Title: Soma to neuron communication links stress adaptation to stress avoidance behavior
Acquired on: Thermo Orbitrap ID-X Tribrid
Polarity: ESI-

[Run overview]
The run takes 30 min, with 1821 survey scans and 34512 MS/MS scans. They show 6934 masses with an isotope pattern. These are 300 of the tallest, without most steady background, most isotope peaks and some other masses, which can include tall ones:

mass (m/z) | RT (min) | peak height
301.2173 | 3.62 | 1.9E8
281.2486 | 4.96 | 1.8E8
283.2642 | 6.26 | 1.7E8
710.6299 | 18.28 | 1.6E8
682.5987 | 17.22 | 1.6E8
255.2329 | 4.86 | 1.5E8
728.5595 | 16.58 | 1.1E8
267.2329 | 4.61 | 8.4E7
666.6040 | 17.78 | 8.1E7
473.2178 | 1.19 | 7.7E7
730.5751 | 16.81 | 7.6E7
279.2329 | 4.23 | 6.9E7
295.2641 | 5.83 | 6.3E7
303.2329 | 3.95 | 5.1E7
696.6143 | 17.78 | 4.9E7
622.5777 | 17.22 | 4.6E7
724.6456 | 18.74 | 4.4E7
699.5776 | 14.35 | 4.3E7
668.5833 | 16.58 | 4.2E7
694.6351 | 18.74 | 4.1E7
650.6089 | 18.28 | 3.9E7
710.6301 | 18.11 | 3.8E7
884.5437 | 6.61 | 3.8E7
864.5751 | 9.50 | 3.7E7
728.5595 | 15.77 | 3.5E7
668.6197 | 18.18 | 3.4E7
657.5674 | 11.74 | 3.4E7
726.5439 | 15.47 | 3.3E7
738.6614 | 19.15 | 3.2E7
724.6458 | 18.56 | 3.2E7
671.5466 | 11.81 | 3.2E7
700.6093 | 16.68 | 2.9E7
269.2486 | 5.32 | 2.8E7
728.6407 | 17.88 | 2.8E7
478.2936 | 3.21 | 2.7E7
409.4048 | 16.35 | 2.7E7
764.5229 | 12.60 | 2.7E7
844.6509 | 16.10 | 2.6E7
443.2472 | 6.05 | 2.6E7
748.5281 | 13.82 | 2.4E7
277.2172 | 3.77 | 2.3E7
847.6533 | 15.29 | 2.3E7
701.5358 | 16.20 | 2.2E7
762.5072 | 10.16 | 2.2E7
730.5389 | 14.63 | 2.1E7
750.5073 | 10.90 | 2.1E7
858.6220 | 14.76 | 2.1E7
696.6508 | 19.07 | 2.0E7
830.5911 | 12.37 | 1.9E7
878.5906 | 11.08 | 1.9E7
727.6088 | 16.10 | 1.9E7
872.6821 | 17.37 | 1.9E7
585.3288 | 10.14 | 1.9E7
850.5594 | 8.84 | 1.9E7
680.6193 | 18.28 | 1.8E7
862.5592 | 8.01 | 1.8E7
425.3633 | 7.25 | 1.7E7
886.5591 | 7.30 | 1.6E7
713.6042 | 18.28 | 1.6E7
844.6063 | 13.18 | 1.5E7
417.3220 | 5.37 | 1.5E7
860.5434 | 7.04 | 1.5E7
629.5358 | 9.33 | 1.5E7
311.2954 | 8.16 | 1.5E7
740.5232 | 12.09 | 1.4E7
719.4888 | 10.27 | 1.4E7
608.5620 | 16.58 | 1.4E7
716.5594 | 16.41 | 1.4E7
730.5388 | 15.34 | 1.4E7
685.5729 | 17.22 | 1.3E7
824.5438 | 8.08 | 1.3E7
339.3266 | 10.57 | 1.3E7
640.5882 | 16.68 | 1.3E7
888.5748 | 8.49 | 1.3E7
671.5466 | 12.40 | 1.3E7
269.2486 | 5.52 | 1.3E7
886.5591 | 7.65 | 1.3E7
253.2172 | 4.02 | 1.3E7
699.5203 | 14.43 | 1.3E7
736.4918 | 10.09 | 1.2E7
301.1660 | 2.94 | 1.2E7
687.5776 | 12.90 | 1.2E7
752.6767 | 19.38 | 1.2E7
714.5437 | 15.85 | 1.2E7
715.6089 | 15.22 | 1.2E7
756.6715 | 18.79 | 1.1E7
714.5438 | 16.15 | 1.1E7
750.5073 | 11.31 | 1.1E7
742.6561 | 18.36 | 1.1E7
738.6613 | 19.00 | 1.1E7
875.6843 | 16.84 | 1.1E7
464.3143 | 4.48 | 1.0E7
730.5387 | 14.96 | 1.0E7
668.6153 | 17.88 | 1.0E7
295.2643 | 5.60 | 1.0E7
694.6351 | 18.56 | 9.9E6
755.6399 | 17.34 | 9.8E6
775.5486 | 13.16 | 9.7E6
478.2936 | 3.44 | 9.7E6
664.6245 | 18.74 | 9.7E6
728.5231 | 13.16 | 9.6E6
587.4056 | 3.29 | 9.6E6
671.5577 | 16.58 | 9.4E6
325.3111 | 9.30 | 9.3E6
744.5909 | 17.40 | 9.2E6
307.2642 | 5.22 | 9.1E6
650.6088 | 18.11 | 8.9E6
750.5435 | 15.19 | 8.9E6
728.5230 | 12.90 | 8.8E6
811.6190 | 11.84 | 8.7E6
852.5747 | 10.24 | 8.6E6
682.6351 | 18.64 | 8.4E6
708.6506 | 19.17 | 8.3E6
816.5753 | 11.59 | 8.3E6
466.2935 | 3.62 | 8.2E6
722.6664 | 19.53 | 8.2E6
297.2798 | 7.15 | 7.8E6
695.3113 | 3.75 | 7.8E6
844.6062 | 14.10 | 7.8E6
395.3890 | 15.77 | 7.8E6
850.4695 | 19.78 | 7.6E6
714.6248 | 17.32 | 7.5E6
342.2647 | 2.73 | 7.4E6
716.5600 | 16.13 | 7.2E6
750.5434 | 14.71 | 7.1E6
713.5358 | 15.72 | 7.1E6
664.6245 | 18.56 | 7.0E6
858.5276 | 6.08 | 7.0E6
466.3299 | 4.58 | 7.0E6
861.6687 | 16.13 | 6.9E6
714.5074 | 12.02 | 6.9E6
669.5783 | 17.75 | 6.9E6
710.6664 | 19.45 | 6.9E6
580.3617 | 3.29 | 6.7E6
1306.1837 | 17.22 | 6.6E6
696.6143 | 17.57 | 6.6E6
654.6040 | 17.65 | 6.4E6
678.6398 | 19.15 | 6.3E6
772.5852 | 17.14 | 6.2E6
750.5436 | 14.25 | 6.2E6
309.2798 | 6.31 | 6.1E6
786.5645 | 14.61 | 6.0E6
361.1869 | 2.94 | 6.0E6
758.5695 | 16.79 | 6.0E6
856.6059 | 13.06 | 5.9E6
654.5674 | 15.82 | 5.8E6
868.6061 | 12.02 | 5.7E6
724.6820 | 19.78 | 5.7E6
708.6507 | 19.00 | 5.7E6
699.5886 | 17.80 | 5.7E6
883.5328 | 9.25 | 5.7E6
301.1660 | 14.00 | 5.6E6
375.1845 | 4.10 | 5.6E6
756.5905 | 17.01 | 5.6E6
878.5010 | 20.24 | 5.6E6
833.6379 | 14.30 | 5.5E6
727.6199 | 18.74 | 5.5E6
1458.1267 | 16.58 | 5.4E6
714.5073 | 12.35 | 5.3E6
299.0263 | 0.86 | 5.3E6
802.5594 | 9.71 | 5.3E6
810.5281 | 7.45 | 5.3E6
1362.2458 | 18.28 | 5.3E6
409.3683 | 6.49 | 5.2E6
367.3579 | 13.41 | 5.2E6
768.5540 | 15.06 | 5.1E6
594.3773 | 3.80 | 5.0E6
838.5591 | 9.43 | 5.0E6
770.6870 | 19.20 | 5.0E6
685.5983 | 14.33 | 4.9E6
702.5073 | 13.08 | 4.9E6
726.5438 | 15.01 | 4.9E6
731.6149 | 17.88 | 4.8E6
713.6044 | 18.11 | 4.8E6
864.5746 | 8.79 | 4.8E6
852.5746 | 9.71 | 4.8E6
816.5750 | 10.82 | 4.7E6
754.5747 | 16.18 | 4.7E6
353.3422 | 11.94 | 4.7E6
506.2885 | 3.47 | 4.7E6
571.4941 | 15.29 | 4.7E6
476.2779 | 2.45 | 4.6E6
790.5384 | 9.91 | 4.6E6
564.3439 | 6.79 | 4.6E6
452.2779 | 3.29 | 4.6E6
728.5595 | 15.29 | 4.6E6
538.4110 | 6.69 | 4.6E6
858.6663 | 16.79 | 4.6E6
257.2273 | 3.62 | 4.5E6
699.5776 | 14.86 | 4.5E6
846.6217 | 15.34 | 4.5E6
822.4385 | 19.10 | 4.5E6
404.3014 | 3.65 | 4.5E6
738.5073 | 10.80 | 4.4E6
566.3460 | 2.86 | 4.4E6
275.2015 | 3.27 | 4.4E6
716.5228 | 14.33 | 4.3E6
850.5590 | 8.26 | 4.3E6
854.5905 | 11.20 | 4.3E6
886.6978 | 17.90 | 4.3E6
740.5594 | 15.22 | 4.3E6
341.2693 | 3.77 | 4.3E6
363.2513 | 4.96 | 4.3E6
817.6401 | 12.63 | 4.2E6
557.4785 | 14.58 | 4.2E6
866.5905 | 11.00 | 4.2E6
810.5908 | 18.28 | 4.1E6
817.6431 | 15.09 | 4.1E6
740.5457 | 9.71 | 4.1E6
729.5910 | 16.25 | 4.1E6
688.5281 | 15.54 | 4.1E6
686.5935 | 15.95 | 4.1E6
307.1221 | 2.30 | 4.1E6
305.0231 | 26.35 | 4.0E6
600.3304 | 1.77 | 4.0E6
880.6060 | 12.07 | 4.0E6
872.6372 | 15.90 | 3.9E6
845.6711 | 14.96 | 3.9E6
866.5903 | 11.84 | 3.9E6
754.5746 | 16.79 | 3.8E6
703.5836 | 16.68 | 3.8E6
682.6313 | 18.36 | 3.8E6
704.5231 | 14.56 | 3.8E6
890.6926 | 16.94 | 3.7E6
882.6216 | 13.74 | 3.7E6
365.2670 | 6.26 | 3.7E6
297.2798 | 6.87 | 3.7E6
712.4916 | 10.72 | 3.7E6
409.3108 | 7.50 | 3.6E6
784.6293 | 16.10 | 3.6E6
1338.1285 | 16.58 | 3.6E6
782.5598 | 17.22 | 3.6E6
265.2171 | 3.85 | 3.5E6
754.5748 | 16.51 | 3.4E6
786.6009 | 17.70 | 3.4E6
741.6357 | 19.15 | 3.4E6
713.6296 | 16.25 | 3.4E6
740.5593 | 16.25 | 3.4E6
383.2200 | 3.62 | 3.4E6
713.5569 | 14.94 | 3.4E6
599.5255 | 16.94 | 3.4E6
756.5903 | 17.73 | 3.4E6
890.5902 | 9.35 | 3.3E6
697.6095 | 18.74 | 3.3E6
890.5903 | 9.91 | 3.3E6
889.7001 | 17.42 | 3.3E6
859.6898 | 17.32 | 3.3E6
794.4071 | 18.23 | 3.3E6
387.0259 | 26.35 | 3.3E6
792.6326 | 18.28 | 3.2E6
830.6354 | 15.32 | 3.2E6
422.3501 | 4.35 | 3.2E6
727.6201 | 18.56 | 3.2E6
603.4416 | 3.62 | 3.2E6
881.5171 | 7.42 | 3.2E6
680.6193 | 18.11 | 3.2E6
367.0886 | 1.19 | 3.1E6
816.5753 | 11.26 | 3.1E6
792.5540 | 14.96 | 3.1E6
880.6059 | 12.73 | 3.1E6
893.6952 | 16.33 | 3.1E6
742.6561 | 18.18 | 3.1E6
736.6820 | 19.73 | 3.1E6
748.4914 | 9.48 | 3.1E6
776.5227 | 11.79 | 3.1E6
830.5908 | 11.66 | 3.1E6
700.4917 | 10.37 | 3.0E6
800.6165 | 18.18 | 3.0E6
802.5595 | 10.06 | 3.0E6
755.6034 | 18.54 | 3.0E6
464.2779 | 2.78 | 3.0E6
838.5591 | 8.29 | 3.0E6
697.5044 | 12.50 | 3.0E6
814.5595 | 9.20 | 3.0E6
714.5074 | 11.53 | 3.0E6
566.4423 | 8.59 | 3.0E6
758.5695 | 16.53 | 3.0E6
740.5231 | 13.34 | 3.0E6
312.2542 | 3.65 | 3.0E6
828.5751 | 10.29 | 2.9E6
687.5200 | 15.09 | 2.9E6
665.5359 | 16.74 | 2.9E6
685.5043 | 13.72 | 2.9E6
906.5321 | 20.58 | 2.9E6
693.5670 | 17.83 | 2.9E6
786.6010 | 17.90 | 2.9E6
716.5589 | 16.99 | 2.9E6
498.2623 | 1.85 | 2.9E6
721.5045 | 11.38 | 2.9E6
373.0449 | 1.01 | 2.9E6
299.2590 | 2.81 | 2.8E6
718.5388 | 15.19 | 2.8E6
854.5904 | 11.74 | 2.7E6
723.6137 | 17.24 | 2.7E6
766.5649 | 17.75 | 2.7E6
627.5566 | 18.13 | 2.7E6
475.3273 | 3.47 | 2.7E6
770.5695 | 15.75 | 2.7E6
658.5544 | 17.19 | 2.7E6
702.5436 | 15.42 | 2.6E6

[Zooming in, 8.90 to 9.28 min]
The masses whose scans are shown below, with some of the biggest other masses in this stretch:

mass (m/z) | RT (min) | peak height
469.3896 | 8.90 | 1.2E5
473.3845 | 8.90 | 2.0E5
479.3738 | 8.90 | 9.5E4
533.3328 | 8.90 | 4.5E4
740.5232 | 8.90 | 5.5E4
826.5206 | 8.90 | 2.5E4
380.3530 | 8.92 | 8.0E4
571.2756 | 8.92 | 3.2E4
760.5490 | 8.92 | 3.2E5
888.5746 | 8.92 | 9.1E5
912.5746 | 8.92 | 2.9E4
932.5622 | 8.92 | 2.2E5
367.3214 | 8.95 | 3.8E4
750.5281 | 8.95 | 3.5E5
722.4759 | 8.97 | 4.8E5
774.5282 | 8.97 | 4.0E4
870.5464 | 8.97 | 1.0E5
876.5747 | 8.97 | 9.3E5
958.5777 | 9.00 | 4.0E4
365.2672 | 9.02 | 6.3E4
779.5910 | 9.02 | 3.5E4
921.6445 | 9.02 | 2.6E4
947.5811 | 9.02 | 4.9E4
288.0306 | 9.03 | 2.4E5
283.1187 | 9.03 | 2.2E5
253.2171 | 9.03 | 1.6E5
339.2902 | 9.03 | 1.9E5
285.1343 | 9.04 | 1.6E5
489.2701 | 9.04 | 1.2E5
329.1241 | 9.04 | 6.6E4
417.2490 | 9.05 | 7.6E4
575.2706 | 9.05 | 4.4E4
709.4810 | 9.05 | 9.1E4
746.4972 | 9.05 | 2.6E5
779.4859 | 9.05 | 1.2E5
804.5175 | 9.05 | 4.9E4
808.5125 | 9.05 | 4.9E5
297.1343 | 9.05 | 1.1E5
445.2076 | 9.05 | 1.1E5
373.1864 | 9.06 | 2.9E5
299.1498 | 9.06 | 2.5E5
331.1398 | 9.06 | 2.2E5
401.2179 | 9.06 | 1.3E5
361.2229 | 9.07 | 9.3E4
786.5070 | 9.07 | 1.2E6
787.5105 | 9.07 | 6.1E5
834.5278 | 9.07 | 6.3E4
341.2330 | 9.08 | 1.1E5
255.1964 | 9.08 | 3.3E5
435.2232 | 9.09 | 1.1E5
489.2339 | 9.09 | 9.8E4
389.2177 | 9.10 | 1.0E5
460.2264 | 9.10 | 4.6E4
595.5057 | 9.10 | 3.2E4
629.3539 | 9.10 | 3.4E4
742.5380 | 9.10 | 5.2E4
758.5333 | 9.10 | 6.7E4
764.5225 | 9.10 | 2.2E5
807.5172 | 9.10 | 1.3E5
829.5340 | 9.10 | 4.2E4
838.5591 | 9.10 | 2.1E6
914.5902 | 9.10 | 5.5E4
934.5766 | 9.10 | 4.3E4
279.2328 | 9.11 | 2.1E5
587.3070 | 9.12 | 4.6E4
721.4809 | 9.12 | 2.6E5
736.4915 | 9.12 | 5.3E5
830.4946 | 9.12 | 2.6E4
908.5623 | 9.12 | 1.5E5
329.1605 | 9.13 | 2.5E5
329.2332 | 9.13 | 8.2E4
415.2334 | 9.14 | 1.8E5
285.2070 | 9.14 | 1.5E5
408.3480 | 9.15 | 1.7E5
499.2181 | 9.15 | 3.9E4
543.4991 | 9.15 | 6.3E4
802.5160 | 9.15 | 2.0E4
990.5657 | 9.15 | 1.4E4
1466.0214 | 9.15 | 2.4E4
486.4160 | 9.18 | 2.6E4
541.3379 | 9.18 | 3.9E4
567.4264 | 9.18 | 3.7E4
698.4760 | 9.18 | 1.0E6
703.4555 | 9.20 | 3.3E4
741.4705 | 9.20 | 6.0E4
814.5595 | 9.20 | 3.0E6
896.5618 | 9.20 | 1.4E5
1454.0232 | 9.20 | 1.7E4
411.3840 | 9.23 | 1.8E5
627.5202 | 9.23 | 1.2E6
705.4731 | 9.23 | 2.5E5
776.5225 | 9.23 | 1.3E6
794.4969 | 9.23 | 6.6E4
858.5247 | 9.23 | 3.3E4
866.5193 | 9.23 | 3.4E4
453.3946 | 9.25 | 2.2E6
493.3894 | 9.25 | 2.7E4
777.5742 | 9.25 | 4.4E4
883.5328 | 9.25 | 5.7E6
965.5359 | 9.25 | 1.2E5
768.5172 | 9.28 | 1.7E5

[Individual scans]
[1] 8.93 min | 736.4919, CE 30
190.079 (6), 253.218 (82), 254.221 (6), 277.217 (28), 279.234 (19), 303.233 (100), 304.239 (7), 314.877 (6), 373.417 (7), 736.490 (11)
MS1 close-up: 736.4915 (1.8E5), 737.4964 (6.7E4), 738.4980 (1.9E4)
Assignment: Likely formula C41H72NO8P ([M-H]-, ion C41H71NO8P-).
Fragment ions:
253.218 C16H29O2-
277.217 C18H29O2-
279.234 C18H31O2-
303.233 C20H31O2-
736.490 precursor

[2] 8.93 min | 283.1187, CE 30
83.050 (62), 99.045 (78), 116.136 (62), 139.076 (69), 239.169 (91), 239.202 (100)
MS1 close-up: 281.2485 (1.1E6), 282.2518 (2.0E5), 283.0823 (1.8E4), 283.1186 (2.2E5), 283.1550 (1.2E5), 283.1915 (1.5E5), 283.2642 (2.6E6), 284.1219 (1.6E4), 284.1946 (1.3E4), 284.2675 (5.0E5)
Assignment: Ion formula C14H19O6-; adduct and structure open. This scan alone may not settle the call. The spectrum may be mixed.

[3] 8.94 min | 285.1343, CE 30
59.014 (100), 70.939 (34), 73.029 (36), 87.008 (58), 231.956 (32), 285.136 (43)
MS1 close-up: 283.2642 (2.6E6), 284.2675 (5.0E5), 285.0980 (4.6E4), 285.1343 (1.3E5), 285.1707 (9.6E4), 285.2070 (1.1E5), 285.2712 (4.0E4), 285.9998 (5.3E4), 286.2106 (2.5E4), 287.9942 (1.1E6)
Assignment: Best ion formula, uncertain: C14H21O6-. The spectrum may be mixed.
Fragment ions:
59.014 C2H3O2-
73.029 C3H5O2-
87.008 C3H3O3- (loss of C11H18O3)
285.136 precursor

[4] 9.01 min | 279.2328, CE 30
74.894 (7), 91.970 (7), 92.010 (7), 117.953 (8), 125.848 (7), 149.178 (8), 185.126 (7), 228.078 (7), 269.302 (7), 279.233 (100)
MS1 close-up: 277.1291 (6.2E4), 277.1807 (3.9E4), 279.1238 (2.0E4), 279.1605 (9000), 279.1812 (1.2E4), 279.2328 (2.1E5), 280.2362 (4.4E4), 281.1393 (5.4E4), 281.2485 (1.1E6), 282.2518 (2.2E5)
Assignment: Ion formula C18H31O2-; adduct and structure open. This scan alone may not settle the call.

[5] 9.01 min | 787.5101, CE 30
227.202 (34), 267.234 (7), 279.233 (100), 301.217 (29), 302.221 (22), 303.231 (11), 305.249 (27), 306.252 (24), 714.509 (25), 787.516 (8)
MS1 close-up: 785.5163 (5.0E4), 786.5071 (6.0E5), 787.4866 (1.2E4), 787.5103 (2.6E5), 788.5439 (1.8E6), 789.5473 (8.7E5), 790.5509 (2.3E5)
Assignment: [M-H]- of PE 40:8, C45H74NO8P. What was isolated is the M+1 isotope of that ion.

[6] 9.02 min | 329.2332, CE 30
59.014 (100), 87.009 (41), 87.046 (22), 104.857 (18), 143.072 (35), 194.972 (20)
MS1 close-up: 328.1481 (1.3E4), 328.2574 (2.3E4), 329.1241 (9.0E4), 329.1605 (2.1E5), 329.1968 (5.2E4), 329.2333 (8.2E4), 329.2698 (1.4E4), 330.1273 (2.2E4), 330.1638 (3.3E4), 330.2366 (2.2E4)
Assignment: Best ion formula, uncertain: C18H33O5-. The spectrum may be mixed.
Fragment ions:
59.014 C2H3O2-
87.009 C3H3O3-
87.046 C4H7O2-
143.072 C7H11O3- (loss of C11H22O2)

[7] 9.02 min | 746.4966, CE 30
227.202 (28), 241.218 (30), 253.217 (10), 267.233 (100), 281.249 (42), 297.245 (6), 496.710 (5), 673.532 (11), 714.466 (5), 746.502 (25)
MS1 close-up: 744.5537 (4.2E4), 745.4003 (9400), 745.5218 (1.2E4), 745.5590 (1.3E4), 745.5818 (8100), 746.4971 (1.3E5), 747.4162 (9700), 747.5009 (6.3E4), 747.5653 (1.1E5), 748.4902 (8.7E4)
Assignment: Likely formula C39H74NO10P ([M-H]-, ion C39H73NO10P-).
Fragment ions:
227.202 C14H27O2-
241.218 C15H29O2-
253.217 C16H29O2-
267.233 C17H31O2-
281.249 C18H33O2-
746.502 precursor

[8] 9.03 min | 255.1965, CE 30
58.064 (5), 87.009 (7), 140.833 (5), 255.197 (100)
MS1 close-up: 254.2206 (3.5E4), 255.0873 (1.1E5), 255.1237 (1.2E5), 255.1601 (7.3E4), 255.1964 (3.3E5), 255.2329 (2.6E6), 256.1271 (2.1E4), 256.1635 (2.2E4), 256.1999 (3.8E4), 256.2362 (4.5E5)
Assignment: Best ion formula, uncertain: C15H27O3-. The spectrum may be mixed.

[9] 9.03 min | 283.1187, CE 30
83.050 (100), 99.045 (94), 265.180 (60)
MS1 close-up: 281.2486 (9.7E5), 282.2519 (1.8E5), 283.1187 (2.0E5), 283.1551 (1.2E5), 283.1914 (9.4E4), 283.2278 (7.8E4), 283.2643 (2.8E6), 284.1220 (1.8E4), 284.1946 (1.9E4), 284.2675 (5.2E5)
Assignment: Ion formula C14H19O6-; adduct and structure open. This scan alone may not settle the call. The spectrum may be mixed.
Fragment ions:
83.050 C5H7O-
99.045 C5H7O2- (loss of C9H12O4)

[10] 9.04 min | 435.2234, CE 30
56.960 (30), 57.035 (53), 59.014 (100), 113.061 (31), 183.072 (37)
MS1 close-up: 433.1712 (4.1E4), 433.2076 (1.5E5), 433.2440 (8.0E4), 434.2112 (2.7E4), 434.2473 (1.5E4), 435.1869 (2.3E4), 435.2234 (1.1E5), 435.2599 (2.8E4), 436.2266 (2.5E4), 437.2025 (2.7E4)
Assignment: Best ion formula, uncertain: C20H35O10-. This scan alone may not settle the call.
Fragment ions:
57.035 C3H5O-
59.014 C2H3O2-
113.061 C6H9O2-

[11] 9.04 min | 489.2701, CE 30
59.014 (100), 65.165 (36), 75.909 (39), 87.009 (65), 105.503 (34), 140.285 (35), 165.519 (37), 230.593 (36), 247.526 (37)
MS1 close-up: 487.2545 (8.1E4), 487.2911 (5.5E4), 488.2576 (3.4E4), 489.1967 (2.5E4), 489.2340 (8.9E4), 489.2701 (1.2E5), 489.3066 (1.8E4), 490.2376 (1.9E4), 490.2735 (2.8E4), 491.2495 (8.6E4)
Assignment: Best ion formula, uncertain: C24H41O10-. This scan alone may not settle the call. Some main peaks are unassigned, so the spectrum may be mixed. The spectrum may be mixed.

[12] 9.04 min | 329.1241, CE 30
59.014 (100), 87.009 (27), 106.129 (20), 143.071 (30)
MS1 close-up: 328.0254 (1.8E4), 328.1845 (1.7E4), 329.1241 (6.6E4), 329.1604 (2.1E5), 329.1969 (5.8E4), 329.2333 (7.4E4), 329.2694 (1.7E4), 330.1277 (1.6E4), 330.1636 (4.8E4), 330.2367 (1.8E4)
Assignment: Best ion formula, uncertain: C15H21O8-. This scan alone may not settle the call. The spectrum may be mixed.
Fragment ions:
59.014 C2H3O2-
87.009 C3H3O3-
143.071 C7H11O3- (loss of C8H10O5)

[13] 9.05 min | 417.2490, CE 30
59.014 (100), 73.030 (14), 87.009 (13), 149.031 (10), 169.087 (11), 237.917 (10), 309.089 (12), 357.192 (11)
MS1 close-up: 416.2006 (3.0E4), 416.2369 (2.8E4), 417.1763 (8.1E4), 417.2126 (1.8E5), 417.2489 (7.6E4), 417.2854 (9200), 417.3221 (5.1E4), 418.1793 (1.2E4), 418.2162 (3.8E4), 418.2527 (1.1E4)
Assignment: Ion formula C21H37O8-; adduct and structure open.
Fragment ions:
59.014 C2H3O2-
73.030 C3H5O2-
87.009 C3H3O3-
169.087 C9H13O3-
357.192 C18H29O7- (loss of C3H8O)

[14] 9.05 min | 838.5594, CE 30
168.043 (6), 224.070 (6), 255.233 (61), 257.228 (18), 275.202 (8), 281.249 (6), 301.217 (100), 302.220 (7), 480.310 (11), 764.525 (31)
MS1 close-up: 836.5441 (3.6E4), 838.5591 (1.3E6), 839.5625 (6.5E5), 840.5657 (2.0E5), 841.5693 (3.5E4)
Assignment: Fragments are those of a phosphatidylcholine. Mass fits PC 16:0_20:5, C44H78NO8P, as [M+CH3COO]-.
Fragment ions:
168.043 C4H11NO4P-
224.070 C7H15NO5P-
255.233 C16H31O2-
257.228 C19H29-
275.202 C18H27O2-
281.249 C18H33O2-
301.217 C20H29O2-
480.310 C23H47NO7P-
764.525 C43H75NO8P- (loss of C3H6O2)

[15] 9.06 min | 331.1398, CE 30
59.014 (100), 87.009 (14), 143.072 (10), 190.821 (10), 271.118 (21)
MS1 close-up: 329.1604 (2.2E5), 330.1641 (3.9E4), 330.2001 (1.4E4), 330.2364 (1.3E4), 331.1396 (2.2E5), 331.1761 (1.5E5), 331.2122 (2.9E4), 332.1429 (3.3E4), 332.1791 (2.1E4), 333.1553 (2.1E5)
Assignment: Ion formula C15H23O8-; adduct and structure open.
Fragment ions:
59.014 C2H3O2-
87.009 C3H3O3-
143.072 C7H11O3- (loss of C8H12O5)
271.118 C13H19O6- (loss of C2H4O2)

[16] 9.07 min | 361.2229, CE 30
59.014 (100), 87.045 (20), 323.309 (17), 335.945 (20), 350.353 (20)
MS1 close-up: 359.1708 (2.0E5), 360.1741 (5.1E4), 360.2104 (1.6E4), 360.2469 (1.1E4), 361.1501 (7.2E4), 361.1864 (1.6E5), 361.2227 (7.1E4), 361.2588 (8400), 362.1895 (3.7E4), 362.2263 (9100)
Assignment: Ion formula C18H33O7-; adduct and structure open.
Fragment ions:
59.014 C2H3O2-
87.045 C4H7O2-

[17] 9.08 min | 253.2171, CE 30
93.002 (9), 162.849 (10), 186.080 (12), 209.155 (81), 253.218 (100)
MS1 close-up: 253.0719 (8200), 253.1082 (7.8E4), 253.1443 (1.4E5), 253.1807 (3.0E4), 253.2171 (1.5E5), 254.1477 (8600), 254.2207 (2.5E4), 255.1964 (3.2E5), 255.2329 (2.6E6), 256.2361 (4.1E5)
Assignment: Ion formula C16H29O2-; adduct and structure open. Possibly formed in the source.
Fragment ions:
209.155 C13H21O2- (loss of C3H8)
253.218 precursor

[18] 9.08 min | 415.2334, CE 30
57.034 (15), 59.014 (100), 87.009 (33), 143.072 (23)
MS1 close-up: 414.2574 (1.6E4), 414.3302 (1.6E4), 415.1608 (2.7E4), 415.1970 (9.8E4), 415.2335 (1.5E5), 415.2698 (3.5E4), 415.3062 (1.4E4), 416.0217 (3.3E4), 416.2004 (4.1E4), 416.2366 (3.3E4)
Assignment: Ion formula C21H35O8-; adduct and structure open.
Fragment ions:
57.034 C3H5O-
59.014 C2H3O2-
87.009 C3H3O3-
143.072 C7H11O3-

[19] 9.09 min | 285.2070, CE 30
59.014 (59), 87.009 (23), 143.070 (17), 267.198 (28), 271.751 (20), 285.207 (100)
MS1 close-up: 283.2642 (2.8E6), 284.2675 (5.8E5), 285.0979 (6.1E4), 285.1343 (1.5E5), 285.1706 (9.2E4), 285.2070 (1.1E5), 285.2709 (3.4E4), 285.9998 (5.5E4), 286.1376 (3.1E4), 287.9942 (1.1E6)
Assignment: Ion formula C16H29O4-; adduct and structure open.
Fragment ions:
59.014 C2H3O2-
87.009 C3H3O3- (loss of C13H26O)
285.207 precursor

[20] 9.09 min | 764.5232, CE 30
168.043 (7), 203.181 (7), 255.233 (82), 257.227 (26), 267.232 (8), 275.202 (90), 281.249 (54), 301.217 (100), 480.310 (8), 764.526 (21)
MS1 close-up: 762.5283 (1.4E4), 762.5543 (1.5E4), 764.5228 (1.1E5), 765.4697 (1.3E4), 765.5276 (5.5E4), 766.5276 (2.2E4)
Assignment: Ion formula C43H75NO8P-; adduct and structure open.
Fragment ions:
168.043 C4H11NO4P-
203.181 C15H23-
255.233 C16H31O2-
257.227 C19H29-
267.232 C17H31O2-
275.202 C18H27O2-
281.249 C18H33O2-
301.217 C20H29O2-
480.310 C23H47NO7P-
764.526 precursor

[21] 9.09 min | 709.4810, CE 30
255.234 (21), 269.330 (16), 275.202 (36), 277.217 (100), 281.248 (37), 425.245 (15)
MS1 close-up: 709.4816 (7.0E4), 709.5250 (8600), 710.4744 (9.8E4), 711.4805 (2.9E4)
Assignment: Likely formula C40H71O8P ([M-H]-, ion C40H70O8P-).
Fragment ions:
255.234 C16H31O2-
275.202 C18H27O2-
277.217 C18H29O2-
281.248 C18H33O2-

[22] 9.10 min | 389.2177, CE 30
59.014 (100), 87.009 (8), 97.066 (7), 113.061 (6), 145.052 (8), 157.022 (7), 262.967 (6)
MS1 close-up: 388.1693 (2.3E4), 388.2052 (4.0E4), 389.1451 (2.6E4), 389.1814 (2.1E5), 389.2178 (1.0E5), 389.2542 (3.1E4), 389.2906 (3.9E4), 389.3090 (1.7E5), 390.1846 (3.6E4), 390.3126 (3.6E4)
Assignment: Ion formula C19H33O8-; adduct and structure open.
Fragment ions:
59.014 C2H3O2-
87.009 C3H3O3-
97.066 C6H9O-
113.061 C6H9O2-

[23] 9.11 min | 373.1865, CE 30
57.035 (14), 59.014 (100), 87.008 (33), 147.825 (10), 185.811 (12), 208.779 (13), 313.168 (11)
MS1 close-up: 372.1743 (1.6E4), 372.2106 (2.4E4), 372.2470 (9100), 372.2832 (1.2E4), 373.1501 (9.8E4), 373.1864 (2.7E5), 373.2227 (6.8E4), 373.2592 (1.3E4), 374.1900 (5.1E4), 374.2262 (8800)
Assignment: Ion formula C18H29O8-; adduct and structure open.
Fragment ions:
57.035 C3H5O-
59.014 C2H3O2-
87.008 C3H3O3-

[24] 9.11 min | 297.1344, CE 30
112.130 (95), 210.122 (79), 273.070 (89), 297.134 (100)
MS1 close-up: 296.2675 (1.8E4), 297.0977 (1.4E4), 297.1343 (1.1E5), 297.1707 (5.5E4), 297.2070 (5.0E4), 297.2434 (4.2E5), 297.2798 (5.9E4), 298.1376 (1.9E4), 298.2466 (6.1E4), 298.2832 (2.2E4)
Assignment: Best ion formula, uncertain: C15H21O6-. This scan alone may not settle the call. The spectrum may be mixed.

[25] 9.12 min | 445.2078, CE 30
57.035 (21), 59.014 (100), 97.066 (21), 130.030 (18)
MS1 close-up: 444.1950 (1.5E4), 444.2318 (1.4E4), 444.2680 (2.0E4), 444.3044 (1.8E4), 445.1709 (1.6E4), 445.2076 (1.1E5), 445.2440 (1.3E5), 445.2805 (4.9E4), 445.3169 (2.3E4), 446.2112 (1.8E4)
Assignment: Ion formula C21H33O10-; adduct and structure open. This scan alone may not settle the call. The spectrum may be mixed.
Fragment ions:
57.035 C3H5O-
59.014 C2H3O2-
97.066 C6H9O-

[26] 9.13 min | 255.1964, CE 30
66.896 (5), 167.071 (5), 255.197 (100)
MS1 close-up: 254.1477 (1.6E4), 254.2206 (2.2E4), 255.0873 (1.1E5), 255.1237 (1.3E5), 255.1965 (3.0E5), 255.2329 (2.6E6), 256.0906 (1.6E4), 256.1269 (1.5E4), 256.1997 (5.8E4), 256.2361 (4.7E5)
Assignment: Best ion formula, uncertain: C15H27O3-. This scan alone may not settle the call. The spectrum may be mixed.

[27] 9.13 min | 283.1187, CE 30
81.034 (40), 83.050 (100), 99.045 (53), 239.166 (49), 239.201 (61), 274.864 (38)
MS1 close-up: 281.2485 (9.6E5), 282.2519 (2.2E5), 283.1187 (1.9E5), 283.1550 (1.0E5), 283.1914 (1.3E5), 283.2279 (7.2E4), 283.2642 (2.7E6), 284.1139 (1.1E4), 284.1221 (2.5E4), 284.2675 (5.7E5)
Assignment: Likely formula C14H20O6 ([M-H]-, ion C14H19O6-). This scan alone may not settle the call. The spectrum may be mixed.
Fragment ions:
81.034 C5H5O-
83.050 C5H7O-
99.045 C5H7O2- (loss of C9H12O4)

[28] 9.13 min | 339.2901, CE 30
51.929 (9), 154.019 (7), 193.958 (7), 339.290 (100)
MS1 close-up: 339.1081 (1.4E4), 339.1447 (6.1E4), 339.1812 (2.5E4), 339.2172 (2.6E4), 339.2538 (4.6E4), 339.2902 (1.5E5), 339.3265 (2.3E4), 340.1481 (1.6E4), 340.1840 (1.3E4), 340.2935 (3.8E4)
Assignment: Best ion formula, uncertain: C21H39O3-. The spectrum may be mixed.

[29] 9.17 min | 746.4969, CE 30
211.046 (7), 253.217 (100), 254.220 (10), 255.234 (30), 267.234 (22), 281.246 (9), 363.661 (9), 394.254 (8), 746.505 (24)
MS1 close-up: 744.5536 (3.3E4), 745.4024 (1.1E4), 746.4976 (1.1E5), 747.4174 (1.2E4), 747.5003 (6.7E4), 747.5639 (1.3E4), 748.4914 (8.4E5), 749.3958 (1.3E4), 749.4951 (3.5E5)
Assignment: Tentatively the lipid PS 33:1 (C39H74NO10P, [M-H]-).
Fragment ions:
253.217 C16H29O2-
255.234 C16H31O2-
394.254 C29H32N-
746.505 precursor

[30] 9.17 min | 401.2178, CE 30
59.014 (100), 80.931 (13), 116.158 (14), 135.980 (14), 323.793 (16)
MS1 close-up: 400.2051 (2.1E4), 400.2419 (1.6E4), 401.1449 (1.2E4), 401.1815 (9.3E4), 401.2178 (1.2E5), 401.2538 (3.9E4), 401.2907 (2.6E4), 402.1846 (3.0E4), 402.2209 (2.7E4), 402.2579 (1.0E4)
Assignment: Best ion formula, uncertain: C20H33O8-. The spectrum may be mixed.
Fragment ions:
59.014 C2H3O2-

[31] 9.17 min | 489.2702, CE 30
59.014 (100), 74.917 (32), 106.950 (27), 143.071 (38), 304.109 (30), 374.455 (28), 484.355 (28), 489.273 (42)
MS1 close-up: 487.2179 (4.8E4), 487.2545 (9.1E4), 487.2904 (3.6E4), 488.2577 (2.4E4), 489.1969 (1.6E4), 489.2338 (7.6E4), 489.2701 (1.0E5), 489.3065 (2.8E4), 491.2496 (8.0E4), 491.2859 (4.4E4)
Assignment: Best ion formula, uncertain: C24H41O10-. This scan alone may not settle the call. The spectrum may be mixed.

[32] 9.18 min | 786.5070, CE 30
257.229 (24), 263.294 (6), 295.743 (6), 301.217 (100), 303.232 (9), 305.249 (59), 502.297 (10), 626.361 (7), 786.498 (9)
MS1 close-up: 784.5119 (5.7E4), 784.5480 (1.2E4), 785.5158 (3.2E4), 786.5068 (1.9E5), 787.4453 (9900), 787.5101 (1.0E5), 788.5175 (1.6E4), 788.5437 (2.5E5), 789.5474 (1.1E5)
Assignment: Tentatively the lipid PE 40:8 (C45H74NO8P, [M-H]-).
Fragment ions:
301.217 C20H29O2-
305.249 C20H33O2-
626.361 C36H53NO6P- (loss of C9H20O2)

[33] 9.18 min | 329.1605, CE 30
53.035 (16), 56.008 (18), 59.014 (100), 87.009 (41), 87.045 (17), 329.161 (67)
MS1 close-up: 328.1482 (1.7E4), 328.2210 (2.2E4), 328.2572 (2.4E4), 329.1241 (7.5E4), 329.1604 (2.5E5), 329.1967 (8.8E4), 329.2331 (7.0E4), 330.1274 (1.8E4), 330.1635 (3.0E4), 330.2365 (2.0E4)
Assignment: Best ion formula, uncertain: C16H25O7-.
Fragment ions:
59.014 C2H3O2-
87.009 C3H3O3-
87.045 C4H7O2-
329.161 precursor

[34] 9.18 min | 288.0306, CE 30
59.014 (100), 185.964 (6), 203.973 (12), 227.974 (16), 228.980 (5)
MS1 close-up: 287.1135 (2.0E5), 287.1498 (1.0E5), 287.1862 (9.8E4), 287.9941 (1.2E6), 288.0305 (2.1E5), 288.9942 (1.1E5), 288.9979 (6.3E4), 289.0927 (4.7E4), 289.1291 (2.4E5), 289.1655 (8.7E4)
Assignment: Tentative formulas, best first: C11H12Cl2N3O2- 0.64. If right, neutral C11H13Cl2N3O2, [M-H]-. Assuming C11H12Cl2N3O2-: assigned ions: 227.974 C8H4Cl2N3O-, 203.973 C6H4Cl2N3O-, 185.964 C6H2Cl2N3-, 59.014 C2H3O2-. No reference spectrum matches. The spectrum may be mixed.

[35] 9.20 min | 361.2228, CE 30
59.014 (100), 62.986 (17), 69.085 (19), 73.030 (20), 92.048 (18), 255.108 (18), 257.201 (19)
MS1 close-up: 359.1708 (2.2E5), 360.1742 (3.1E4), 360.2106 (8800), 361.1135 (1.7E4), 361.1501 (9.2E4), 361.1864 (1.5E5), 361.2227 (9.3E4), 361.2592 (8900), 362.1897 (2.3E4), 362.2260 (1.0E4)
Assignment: Best ion formula, uncertain: C18H33O7-. The spectrum may be mixed.
Fragment ions:
59.014 C2H3O2-
73.030 C3H5O2-

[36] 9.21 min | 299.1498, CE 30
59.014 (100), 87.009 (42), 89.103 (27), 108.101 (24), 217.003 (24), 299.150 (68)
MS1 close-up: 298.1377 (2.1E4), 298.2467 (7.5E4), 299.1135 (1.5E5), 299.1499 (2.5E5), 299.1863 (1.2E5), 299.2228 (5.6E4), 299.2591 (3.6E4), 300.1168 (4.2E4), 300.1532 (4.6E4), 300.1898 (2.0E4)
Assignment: Best ion formula, uncertain: C15H23O6-. The spectrum may be mixed.
Fragment ions:
59.014 C2H3O2-
87.009 C3H3O3-
299.150 precursor

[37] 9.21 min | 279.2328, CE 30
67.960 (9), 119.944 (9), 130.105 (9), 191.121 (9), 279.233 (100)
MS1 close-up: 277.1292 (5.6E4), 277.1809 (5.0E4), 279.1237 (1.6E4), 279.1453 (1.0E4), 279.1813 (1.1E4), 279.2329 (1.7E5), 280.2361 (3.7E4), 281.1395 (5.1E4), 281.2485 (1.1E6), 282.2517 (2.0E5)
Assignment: Best ion formula, uncertain: C18H31O2-. This scan alone may not settle the call.

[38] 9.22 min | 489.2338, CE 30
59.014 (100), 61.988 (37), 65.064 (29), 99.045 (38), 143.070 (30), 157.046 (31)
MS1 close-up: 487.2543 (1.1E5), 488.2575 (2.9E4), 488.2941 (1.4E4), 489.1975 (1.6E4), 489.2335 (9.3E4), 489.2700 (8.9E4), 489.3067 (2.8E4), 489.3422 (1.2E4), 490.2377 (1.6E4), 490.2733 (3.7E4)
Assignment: Best ion formula, uncertain: C23H37O11-. This scan alone may not settle the call. The spectrum may be mixed.
Fragment ions:
59.014 C2H3O2-
99.045 C5H7O2-

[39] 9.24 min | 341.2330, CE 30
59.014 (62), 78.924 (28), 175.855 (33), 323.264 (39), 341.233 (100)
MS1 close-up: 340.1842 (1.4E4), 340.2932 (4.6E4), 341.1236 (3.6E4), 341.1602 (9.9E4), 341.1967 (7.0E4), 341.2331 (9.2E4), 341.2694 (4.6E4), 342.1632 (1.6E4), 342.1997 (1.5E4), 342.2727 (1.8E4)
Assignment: Ion formula C19H33O5-; adduct and structure open. The spectrum may be mixed.

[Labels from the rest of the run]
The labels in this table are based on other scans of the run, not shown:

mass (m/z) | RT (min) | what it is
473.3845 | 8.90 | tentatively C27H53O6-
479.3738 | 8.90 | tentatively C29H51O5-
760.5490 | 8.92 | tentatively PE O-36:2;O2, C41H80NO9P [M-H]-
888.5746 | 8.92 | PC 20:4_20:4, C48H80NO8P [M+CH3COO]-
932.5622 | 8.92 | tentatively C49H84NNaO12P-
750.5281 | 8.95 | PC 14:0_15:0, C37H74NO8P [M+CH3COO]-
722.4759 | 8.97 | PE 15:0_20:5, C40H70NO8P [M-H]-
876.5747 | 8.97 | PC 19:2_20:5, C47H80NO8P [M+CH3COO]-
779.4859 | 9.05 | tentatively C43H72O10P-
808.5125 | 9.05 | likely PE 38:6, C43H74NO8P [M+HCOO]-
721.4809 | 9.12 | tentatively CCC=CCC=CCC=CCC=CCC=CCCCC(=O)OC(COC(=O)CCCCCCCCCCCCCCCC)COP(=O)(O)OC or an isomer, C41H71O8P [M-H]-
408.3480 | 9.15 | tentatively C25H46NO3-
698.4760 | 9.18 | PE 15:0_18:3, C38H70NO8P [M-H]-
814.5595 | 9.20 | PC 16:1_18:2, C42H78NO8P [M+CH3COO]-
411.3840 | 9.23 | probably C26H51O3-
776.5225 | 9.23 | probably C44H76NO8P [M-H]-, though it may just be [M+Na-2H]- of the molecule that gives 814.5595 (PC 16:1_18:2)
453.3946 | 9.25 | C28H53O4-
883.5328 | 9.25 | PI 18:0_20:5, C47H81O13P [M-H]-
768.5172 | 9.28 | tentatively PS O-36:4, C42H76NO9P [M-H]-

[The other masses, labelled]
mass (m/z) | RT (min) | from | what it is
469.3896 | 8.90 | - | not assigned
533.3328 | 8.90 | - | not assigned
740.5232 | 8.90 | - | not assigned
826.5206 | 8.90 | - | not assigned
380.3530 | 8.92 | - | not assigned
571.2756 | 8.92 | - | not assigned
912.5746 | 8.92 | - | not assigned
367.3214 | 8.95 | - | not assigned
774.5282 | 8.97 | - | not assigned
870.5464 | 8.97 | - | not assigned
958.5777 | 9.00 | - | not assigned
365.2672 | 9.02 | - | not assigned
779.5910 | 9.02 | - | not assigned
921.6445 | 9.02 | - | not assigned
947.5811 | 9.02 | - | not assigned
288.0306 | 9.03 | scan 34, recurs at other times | not assigned (perhaps background, or a peak's tail)
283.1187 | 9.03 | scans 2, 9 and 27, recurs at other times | probably C14H20O6 [M-H]- (the spectrum may be mixed) (perhaps background, or a peak's tail)
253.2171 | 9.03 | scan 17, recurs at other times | C16H29O2- (perhaps background, or a peak's tail)
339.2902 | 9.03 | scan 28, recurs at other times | tentatively C21H39O3- (the spectrum may be mixed) (perhaps background, or a peak's tail)
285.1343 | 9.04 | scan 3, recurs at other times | tentatively C14H21O6- (the spectrum may be mixed) (perhaps background, or a peak's tail)
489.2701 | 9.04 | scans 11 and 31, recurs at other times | tentatively C24H41O10- (the spectrum may be mixed) (perhaps background, or a peak's tail)
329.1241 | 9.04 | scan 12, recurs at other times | tentatively C15H21O8- (the spectrum may be mixed) (perhaps background, or a peak's tail)
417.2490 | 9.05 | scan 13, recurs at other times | C21H37O8- (perhaps background, or a peak's tail)
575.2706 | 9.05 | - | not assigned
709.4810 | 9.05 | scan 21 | probably C40H71O8P [M-H]-
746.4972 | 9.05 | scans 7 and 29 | tentatively PS 33:1, C39H74NO10P [M-H]-
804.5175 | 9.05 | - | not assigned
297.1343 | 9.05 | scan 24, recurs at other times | tentatively C15H21O6- (the spectrum may be mixed) (perhaps background, or a peak's tail)
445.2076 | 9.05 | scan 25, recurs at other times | probably C21H33O10- (the spectrum may be mixed) (perhaps background, or a peak's tail)
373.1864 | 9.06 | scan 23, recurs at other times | C18H29O8- (perhaps background, or a peak's tail)
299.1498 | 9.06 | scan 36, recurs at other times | tentatively C15H23O6- (the spectrum may be mixed) (perhaps background, or a peak's tail)
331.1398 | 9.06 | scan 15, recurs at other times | C15H23O8- (perhaps background, or a peak's tail)
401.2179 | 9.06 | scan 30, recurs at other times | tentatively C20H33O8- (the spectrum may be mixed) (perhaps background, or a peak's tail)
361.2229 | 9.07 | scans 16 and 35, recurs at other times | C18H33O7- (perhaps background, or a peak's tail)
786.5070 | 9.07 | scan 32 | tentatively PE 40:8, C45H74NO8P [M-H]-
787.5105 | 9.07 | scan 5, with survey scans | probably an isotope peak of 786.5070
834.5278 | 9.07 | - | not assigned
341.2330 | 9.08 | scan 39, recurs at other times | probably C19H33O5- (the spectrum may be mixed) (perhaps background, or a peak's tail)
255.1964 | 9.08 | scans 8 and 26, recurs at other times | tentatively C15H27O3- (the spectrum may be mixed) (perhaps background, or a peak's tail)
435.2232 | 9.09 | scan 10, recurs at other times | tentatively C20H35O10- (perhaps background, or a peak's tail)
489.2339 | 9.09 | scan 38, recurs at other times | tentatively C23H37O11- (the spectrum may be mixed) (perhaps background, or a peak's tail)
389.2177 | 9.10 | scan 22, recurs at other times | C19H33O8- (perhaps background, or a peak's tail)
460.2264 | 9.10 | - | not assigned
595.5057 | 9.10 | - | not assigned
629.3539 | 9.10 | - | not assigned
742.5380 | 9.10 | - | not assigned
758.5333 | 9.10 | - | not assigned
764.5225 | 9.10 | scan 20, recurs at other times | C43H75NO8P- (perhaps background, or a peak's tail)
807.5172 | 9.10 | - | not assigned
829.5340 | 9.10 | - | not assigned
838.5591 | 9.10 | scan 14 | PC 16:0_20:5, C44H78NO8P [M+CH3COO]-
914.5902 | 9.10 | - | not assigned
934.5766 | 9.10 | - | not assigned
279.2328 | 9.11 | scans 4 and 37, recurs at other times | probably C18H31O2- (perhaps background, or a peak's tail)
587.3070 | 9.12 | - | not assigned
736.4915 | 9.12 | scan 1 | probably C41H72NO8P [M-H]-
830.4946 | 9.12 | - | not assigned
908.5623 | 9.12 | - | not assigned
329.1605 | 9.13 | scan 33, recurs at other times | tentatively C16H25O7- (perhaps background, or a peak's tail)
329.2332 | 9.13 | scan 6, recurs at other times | tentatively C18H33O5- (the spectrum may be mixed) (perhaps background, or a peak's tail)
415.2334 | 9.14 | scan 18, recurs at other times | C21H35O8- (perhaps background, or a peak's tail)
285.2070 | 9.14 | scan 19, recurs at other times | C16H29O4- (perhaps background, or a peak's tail)
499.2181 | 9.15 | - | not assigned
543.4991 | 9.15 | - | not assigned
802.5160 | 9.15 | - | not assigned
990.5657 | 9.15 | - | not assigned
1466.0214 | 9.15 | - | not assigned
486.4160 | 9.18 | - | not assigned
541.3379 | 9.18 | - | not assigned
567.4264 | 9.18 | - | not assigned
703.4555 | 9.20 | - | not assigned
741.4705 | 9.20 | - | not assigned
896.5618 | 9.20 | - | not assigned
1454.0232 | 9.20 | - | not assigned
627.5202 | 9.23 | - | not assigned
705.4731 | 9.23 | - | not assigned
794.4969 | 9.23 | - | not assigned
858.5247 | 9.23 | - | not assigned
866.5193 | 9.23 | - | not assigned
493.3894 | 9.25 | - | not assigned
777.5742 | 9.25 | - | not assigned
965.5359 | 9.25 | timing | probably [M-H+CH3COONa]- of the molecule that gives 883.5328 (PI 18:0_20:5)

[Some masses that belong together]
- At 9.25 min, 2 masses probably come from one molecule, PI 18:0_20:5 (C47H81O13P): 883.5328 [M-H]- and 965.5359 [M-H+CH3COONa]-.